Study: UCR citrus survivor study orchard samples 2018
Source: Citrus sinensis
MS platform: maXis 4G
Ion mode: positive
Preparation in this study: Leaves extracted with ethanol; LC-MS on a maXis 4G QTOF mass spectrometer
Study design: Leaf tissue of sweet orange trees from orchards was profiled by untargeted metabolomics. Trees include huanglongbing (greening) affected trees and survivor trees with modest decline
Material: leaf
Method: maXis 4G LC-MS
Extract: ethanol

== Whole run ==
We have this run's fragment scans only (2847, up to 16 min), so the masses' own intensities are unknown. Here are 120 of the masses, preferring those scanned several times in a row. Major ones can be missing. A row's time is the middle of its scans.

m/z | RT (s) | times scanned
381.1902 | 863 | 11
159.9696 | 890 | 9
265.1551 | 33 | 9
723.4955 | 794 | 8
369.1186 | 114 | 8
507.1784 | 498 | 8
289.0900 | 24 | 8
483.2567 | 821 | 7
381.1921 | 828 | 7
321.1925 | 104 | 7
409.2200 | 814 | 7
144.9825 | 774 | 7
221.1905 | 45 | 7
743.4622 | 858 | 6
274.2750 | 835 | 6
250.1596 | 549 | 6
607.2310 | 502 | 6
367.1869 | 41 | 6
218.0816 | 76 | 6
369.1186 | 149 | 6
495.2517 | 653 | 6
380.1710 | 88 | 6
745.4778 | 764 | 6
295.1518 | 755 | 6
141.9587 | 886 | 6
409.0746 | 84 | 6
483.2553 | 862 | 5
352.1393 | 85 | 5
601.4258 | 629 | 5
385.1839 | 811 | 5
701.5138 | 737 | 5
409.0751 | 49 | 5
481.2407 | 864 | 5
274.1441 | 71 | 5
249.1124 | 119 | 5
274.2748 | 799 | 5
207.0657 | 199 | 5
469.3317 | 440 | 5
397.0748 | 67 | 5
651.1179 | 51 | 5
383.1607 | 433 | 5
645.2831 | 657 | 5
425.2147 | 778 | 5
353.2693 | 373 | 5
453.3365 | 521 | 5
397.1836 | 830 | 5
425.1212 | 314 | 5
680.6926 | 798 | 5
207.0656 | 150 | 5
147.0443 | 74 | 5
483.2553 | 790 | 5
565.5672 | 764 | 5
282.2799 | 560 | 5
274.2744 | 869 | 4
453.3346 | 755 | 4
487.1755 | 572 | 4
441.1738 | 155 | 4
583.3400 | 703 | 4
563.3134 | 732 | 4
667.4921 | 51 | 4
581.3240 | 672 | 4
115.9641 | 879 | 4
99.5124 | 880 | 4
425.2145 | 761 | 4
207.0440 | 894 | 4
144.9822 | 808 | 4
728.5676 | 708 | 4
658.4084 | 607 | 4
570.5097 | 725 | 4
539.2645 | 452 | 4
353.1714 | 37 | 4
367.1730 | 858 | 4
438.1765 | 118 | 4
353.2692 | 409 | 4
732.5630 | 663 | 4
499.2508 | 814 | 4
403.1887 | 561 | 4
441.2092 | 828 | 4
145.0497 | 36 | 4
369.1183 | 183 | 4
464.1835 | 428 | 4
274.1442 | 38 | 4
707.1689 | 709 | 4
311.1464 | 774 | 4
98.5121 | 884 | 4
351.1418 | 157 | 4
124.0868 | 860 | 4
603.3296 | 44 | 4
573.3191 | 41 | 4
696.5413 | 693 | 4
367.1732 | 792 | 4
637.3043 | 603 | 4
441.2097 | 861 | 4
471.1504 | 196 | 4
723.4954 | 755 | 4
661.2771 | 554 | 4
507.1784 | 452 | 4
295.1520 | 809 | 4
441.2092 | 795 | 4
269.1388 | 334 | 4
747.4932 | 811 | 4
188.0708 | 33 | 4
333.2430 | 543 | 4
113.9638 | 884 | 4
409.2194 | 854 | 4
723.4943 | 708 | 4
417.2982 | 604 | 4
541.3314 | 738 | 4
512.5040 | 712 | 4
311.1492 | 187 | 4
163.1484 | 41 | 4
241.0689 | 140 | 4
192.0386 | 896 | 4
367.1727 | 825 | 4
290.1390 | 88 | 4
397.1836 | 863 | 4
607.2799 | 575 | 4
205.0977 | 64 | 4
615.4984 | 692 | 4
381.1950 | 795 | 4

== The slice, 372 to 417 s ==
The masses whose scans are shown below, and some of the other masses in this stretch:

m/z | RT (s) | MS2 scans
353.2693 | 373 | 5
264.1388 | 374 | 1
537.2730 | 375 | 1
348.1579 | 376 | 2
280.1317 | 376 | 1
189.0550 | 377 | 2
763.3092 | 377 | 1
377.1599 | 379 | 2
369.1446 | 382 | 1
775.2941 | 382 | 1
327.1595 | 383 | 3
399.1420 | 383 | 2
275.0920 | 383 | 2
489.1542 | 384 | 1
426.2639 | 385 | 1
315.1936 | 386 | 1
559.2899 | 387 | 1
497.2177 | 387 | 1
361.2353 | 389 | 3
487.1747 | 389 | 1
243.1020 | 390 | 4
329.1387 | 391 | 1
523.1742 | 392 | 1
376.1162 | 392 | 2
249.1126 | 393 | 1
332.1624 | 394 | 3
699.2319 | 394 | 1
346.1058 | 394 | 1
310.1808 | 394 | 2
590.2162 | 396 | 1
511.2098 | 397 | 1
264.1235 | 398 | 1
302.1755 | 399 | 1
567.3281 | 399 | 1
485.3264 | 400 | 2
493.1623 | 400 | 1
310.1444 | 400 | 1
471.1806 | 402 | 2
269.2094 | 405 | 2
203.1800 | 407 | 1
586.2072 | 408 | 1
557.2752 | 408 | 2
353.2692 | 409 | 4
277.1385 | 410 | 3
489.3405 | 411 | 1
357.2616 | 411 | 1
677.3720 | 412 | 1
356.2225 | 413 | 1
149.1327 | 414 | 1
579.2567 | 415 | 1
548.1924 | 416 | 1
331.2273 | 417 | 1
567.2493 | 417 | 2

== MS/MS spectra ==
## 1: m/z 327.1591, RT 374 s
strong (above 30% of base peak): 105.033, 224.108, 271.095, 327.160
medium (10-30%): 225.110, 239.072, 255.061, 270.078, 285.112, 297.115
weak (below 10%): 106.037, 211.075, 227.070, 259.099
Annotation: The ion is C20H23O4+. A better scan would help confirm this.

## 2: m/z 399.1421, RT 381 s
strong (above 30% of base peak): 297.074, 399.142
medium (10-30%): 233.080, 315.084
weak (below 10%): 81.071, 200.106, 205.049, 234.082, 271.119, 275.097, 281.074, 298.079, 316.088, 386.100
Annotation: C20H24NaO7+; most likely C20H24O7 as [M+Na]+. No structure assigned.
Peak formulas, by exact mass:
- 399.142: C20H24NaO7+ precursor
- 315.084: C15H16NaO6+ (loss of C5H8O)
- 297.074: C15H14NaO5+
- 271.119: C13H19O6+
- 233.080: C13H13O4+
- 205.049: C11H9O4+

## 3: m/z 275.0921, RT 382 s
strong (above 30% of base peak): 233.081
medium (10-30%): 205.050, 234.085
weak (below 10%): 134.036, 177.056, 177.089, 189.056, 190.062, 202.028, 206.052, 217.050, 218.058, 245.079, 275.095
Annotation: The ion is C15H15O5+. Possibly formed in the source.
Peak formulas, by exact mass:
- 275.095: C15H15O5+ precursor
- 233.081: C13H13O4+ (loss of C2H2O)
- 217.050: C12H9O4+ (loss of C3H6O)
- 205.050: C11H9O4+ (loss of C4H6O)

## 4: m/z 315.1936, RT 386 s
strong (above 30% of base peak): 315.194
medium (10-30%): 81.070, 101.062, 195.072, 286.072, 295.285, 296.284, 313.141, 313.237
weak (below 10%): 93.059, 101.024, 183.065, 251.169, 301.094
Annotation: The ion is C18H28NaO3+. Another ion of the same compound would help confirm this.

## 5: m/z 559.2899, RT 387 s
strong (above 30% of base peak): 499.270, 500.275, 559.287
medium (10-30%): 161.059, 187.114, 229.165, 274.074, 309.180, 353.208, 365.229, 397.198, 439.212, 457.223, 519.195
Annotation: Best ion formula, uncertain: C29H44NaO9+. A better scan would help confirm this.
Ranked candidates for C29H44O9 [M+Na]+:
- CCC(C)C(=O)OC1CCC2(CO2)C2(COC(C)=O)C(OC(C)=O)CC(C)C(C)(C3CC4CCOC4O3)C12 9%
- Ajubractin C, CCC(C)C(=O)OC1CCC2C(C)(C3CC4CCOC4O3)C(C)CC(OC(C)=O)C2(COC(C)=O)C12CO2 6%
- something else 85%
Peak formulas, by exact mass:
- 559.287: C29H44NaO9+ precursor
- 499.270: C29H39O7+
- 457.223: C26H33O7+
- 439.212: C26H31O6+
- 397.198: C22H30NaO5+
- 365.229: C19H34NaO5+
- 353.208: C21H30NaO3+
- 161.059: C10H9O2+

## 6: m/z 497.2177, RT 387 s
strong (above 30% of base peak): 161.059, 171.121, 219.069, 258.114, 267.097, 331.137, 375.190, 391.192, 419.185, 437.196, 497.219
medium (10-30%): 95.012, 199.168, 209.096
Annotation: The ion is C28H33O8+. A better scan would help confirm this.

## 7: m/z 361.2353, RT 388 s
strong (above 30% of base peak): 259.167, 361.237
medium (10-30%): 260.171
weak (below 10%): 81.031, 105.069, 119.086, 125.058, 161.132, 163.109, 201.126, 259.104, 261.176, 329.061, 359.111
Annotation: C20H34NaO4+; most likely C20H34O4 as [M+Na]+. No structure assigned.
Peak formulas, by exact mass:
- 361.237: C20H34NaO4+ precursor
- 259.167: C15H24NaO2+
- 201.126: C12H18NaO+
- 163.109: C9H16NaO+
- 161.132: C12H17+
- 125.058: C5H10NaO2+
- 119.086: C9H11+
- 105.069: C8H9+
- 81.031: C3H6NaO+

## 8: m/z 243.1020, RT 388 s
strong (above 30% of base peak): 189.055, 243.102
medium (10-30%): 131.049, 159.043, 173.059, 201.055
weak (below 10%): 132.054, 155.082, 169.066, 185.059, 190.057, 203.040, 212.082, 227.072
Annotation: The ion is C15H15O3+. Likely class: Coumarins and derivatives.
Peak formulas, by exact mass:
- 243.102: C15H15O3+ precursor
- 201.055: C12H9O3+ (loss of C3H6)
- 189.055: C11H9O3+ (loss of C4H6)
- 185.059: C12H9O2+ (loss of C3H6O)
- 169.066: C12H9O+ (loss of C3H6O2)
- 159.043: C10H7O2+ (loss of C5H8O)
- 131.049: C9H7O+

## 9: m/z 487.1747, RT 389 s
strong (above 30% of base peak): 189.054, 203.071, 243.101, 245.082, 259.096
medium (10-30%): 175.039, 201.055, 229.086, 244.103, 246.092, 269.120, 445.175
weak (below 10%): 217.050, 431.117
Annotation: C29H27O7+; most likely C29H26O7 as [M+H]+. No structure assigned.
Peak formulas, by exact mass:
- 259.096: C15H15O4+
- 243.101: C15H15O3+
- 229.086: C14H13O3+
- 217.050: C12H9O4+
- 203.071: C12H11O3+
- 201.055: C12H9O3+
- 189.054: C11H9O3+
- 175.039: C10H7O3+

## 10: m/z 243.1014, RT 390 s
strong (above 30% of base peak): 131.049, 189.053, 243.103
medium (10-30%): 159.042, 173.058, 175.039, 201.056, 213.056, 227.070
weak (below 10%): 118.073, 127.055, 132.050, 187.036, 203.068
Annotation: The ion is C15H15O3+. A better scan would help confirm this.

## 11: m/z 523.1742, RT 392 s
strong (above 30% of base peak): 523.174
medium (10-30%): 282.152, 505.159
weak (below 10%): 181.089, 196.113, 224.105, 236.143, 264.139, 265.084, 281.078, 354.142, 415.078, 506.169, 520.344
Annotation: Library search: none. No formula scored well.

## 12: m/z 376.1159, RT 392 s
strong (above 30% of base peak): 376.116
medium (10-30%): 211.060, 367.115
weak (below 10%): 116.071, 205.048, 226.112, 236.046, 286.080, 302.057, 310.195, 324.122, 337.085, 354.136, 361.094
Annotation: Best ion formula, uncertain: C20H19NNaO5+. A better scan would help confirm this.

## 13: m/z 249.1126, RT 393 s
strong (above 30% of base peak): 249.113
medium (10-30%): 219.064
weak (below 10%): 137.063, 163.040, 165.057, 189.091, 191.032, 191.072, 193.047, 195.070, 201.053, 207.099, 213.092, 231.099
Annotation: The ion is C14H17O4+.

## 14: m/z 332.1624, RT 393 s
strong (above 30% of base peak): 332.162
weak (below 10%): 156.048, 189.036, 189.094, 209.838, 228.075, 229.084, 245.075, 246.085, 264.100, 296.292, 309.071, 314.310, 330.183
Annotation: The ion is C20H23NNaO2+. Another ion of the same compound would help confirm this.

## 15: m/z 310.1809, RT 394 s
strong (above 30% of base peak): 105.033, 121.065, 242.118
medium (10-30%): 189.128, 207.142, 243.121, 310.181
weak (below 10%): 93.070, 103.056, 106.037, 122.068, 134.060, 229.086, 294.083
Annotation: The ion is C20H24NO2+.
Peak formulas, by exact mass:
- 310.181: C20H24NO2+ precursor
- 242.118: C15H16NO2+ (loss of C5H8)
- 189.128: C13H17O+
- 121.065: C8H9O+
- 105.033: C7H5O+

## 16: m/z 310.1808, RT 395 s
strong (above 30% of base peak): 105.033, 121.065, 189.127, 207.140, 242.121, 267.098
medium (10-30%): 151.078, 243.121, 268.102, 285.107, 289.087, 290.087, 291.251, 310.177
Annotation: The ion is C20H24NO2+. A better scan would help confirm this. Much of the strong signal is not assigned to this ion.

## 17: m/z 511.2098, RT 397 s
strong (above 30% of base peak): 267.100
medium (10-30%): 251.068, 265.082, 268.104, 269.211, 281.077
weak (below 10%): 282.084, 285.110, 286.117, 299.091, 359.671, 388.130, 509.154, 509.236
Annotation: The ion is C30H32NaO6+.

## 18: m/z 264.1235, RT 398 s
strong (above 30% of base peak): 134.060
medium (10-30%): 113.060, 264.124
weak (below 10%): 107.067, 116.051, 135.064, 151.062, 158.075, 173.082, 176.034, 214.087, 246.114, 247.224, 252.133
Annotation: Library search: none. Candidate ion formulas, none certain: C14H18NO4+ 0.91. The first would be C14H17NO4 as [M+H]+. Assuming C14H18NO4+: fragments: 214.087 C13H12NO2+, 134.060 C8H8NO+, 113.060 C6H9O2+.

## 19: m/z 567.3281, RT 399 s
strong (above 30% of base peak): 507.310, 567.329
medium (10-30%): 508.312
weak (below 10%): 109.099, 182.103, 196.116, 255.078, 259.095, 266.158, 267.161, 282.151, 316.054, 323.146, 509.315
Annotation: C32H48NaO7+; most likely C32H48O7 as [M+Na]+. No structure assigned. A better scan would help confirm this.
Peak formulas, by exact mass:
- 567.329: C32H48NaO7+ precursor
- 507.310: C32H43O5+
- 323.146: C15H24NaO6+
- 259.095: C13H16NaO4+

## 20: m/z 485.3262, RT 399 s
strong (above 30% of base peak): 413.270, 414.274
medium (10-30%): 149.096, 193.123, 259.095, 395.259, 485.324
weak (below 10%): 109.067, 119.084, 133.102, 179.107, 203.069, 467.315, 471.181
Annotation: Best ion formula, uncertain: C30H45O5+.
Peak formulas, by exact mass:
- 485.324: C30H45O5+ precursor
- 467.315: C30H43O4+ (loss of H2O)
- 413.270: C26H37O4+ (loss of C4H8O)
- 395.259: C26H35O3+ (loss of C4H10O2)
- 193.123: C12H17O2+
- 179.107: C11H15O2+
- 149.096: C10H13O+
- 133.102: C10H13+

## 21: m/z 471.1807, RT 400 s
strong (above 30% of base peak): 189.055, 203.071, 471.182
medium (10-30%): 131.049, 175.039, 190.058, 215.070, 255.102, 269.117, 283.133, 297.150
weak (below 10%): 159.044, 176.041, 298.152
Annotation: C29H27O6+; most likely C29H26O6 as [M+H]+. No structure assigned. Likely class: Coumarins and derivatives.
Peak formulas, by exact mass:
- 471.182: C29H27O6+ precursor
- 283.133: C18H19O3+
- 269.117: C17H17O3+
- 255.102: C16H15O3+
- 215.070: C13H11O3+
- 203.071: C12H11O3+
- 189.055: C11H9O3+
- 175.039: C10H7O3+
- 159.044: C10H7O2+
- 131.049: C9H7O+

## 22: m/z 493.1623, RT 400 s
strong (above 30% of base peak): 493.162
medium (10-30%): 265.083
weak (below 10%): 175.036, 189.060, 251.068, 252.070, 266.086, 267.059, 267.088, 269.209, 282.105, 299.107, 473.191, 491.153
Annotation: Appears at about the same time as scan 21, and together they fit one molecule, C29H26O6, as [M+H]+ there and [M+Na]+ here. That would make the ion C29H26NaO6+.
Peak formulas, by exact mass:
- 493.162: C29H26NaO6+ precursor
- 299.107: C21H15O2+
- 265.083: C15H14NaO3+
- 251.068: C14H12NaO3+
- 175.036: C8H8NaO3+

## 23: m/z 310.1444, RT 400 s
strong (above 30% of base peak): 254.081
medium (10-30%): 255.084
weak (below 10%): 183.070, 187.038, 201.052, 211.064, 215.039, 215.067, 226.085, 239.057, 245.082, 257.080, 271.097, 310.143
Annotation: C19H20NO3+; most likely C19H19NO3 as [M+H]+. No structure assigned.
Peak formulas, by exact mass:
- 310.143: C19H20NO3+ precursor
- 254.081: C15H12NO3+ (loss of C4H8)

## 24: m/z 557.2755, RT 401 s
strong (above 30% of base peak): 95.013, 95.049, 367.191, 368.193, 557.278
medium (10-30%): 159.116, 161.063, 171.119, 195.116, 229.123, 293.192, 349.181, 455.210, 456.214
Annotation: The ion is C31H41O9+.
Peak formulas, by exact mass:
- 557.278: C31H41O9+ precursor
- 456.214: C26H32O7+•
- 367.191: C23H27O4+
- 349.181: C23H25O3+
- 229.123: C15H17O2+
- 195.116: C15H15+
- 159.116: C12H15+
- 95.049: C6H7O+
- 95.013: C5H3O2+

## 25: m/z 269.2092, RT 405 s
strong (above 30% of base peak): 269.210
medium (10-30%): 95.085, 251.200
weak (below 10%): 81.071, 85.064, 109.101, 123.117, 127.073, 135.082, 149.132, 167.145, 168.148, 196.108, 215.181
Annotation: Best ion formula, uncertain: C14H30NaO3+. Another ion of the same compound would help confirm this.

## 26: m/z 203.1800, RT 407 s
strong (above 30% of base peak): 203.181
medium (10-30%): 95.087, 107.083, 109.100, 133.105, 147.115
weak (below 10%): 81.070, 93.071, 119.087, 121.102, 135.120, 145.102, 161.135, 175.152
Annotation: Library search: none. No formula scored well. By mass alone: 145.102 C11H13+, 121.102 C9H13+, 81.070 C6H9+.

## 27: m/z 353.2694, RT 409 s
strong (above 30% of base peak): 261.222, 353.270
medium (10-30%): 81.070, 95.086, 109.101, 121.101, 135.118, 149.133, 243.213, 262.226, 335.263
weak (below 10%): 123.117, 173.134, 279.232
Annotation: The ion is C21H37O4+.
Peak formulas, by exact mass:
- 353.270: C21H37O4+ precursor
- 279.232: C18H31O2+ (loss of C3H6O2)
- 261.222: C18H29O+ (loss of C3H8O3)
- 149.133: C11H17+
- 135.118: C10H15+
- 123.117: C9H15+
- 121.101: C9H13+
- 109.101: C8H13+
- 95.086: C7H11+
- 81.070: C6H9+

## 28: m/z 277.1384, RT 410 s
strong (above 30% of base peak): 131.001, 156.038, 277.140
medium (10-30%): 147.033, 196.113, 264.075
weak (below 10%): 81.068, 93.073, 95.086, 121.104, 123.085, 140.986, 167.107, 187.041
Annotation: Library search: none. No formula scored well. By mass alone: 95.086 C7H11+.

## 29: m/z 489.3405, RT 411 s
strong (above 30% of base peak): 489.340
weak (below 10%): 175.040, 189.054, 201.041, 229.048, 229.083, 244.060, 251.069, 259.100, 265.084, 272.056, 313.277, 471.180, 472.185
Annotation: Best ion formula, uncertain: C24H50NaO8+. Another ion of the same compound would help confirm this.

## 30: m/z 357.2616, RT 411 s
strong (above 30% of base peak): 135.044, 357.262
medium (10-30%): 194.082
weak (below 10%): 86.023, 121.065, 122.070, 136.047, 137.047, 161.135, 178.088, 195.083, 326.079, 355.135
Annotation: The ion is C18H38NaO5+. Another ion of the same compound would help confirm this.

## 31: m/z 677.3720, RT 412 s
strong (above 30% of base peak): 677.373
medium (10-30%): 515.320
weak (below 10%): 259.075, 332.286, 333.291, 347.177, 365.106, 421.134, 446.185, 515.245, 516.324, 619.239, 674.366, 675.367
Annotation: C31H58NaO14+; most likely C31H58O14 as [M+Na]+. No structure assigned.
Peak formulas, by exact mass:
- 677.373: C31H58NaO14+ precursor
- 515.320: C25H48NaO9+
- 515.245: C23H40NaO11+
- 365.106: C12H22NaO11+
- 259.075: C18H11O2+

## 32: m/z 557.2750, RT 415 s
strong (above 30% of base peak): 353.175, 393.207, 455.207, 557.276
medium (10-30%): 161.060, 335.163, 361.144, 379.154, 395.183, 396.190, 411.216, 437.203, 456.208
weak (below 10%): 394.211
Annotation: Best ion formula, uncertain: C31H41O9+. A better scan would help confirm this.
Peak formulas, by exact mass:
- 557.276: C31H41O9+ precursor
- 455.207: C26H31O7+
- 411.216: C25H31O5+
- 393.207: C25H29O4+
- 379.154: C23H23O5+
- 353.175: C22H25O4+
- 335.163: C22H23O3+
- 161.060: C10H9O2+

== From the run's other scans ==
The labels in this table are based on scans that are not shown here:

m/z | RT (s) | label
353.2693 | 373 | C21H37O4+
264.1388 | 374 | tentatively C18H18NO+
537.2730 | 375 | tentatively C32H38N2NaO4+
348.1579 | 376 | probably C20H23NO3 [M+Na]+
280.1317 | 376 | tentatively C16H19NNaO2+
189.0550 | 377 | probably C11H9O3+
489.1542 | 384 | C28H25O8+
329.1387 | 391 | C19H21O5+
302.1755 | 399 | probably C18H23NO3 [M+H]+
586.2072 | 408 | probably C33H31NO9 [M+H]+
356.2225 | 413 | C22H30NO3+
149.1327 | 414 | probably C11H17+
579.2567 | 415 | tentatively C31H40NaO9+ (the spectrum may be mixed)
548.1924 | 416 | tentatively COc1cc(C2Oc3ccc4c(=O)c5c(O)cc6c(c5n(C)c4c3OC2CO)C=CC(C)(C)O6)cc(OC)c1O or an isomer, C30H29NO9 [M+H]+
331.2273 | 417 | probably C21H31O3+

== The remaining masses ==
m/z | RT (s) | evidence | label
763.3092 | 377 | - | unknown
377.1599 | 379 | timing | probably [M+H]+ of the molecule that gives 399.1420 (C20H24O7)
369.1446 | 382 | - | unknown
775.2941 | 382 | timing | probably [2M+Na]+ of the molecule that gives 399.1420 (C20H24O7)
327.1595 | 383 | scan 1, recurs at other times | probably C20H23O4+ (perhaps background, or a peak's tail)
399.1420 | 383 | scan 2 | probably C20H24O7 [M+Na]+
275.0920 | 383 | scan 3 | C15H15O5+
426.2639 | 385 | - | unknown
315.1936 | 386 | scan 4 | probably C18H28NaO3+
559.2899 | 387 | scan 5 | tentatively C29H44NaO9+
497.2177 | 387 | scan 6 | probably C28H33O8+
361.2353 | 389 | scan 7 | probably C20H34O4 [M+Na]+
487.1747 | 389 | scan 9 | probably C29H26O7 [M+H]+
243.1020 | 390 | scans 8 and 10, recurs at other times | C15H15O3+ (perhaps background, or a peak's tail)
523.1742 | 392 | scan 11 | unknown
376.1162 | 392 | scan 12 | tentatively C20H19NNaO5+
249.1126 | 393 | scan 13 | probably C14H17O4+
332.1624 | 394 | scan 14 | probably C20H23NNaO2+
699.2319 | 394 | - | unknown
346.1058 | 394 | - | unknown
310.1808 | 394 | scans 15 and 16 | C20H24NO2+
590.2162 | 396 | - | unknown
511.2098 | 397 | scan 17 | probably C30H32NaO6+
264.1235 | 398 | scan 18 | unknown
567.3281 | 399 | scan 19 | probably C32H48O7 [M+Na]+
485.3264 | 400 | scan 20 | tentatively C30H45O5+
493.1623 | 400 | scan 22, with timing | probably [M+Na]+ of the molecule that gives 471.1806 (C29H26O6)
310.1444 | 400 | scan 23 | probably C19H19NO3 [M+H]+
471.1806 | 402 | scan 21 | probably C29H26O6 [M+H]+
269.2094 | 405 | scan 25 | tentatively C14H30NaO3+
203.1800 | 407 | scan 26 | unknown
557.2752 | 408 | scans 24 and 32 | C31H41O9+
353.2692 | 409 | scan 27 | C21H37O4+
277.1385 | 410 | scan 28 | unknown
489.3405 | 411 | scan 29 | tentatively C24H50NaO8+
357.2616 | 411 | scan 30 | probably C18H38NaO5+
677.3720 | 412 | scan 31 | probably C31H58O14 [M+Na]+
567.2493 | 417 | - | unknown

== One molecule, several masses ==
- At 383 s, 3 masses probably come from one molecule, C20H24O7: 399.1420 [M+Na]+, 377.1599 [M+H]+ and 775.2941 [2M+Na]+.
- At 402 s, 2 masses probably come from one molecule, C29H26O6: 471.1806 [M+H]+ and 493.1623 [M+Na]+.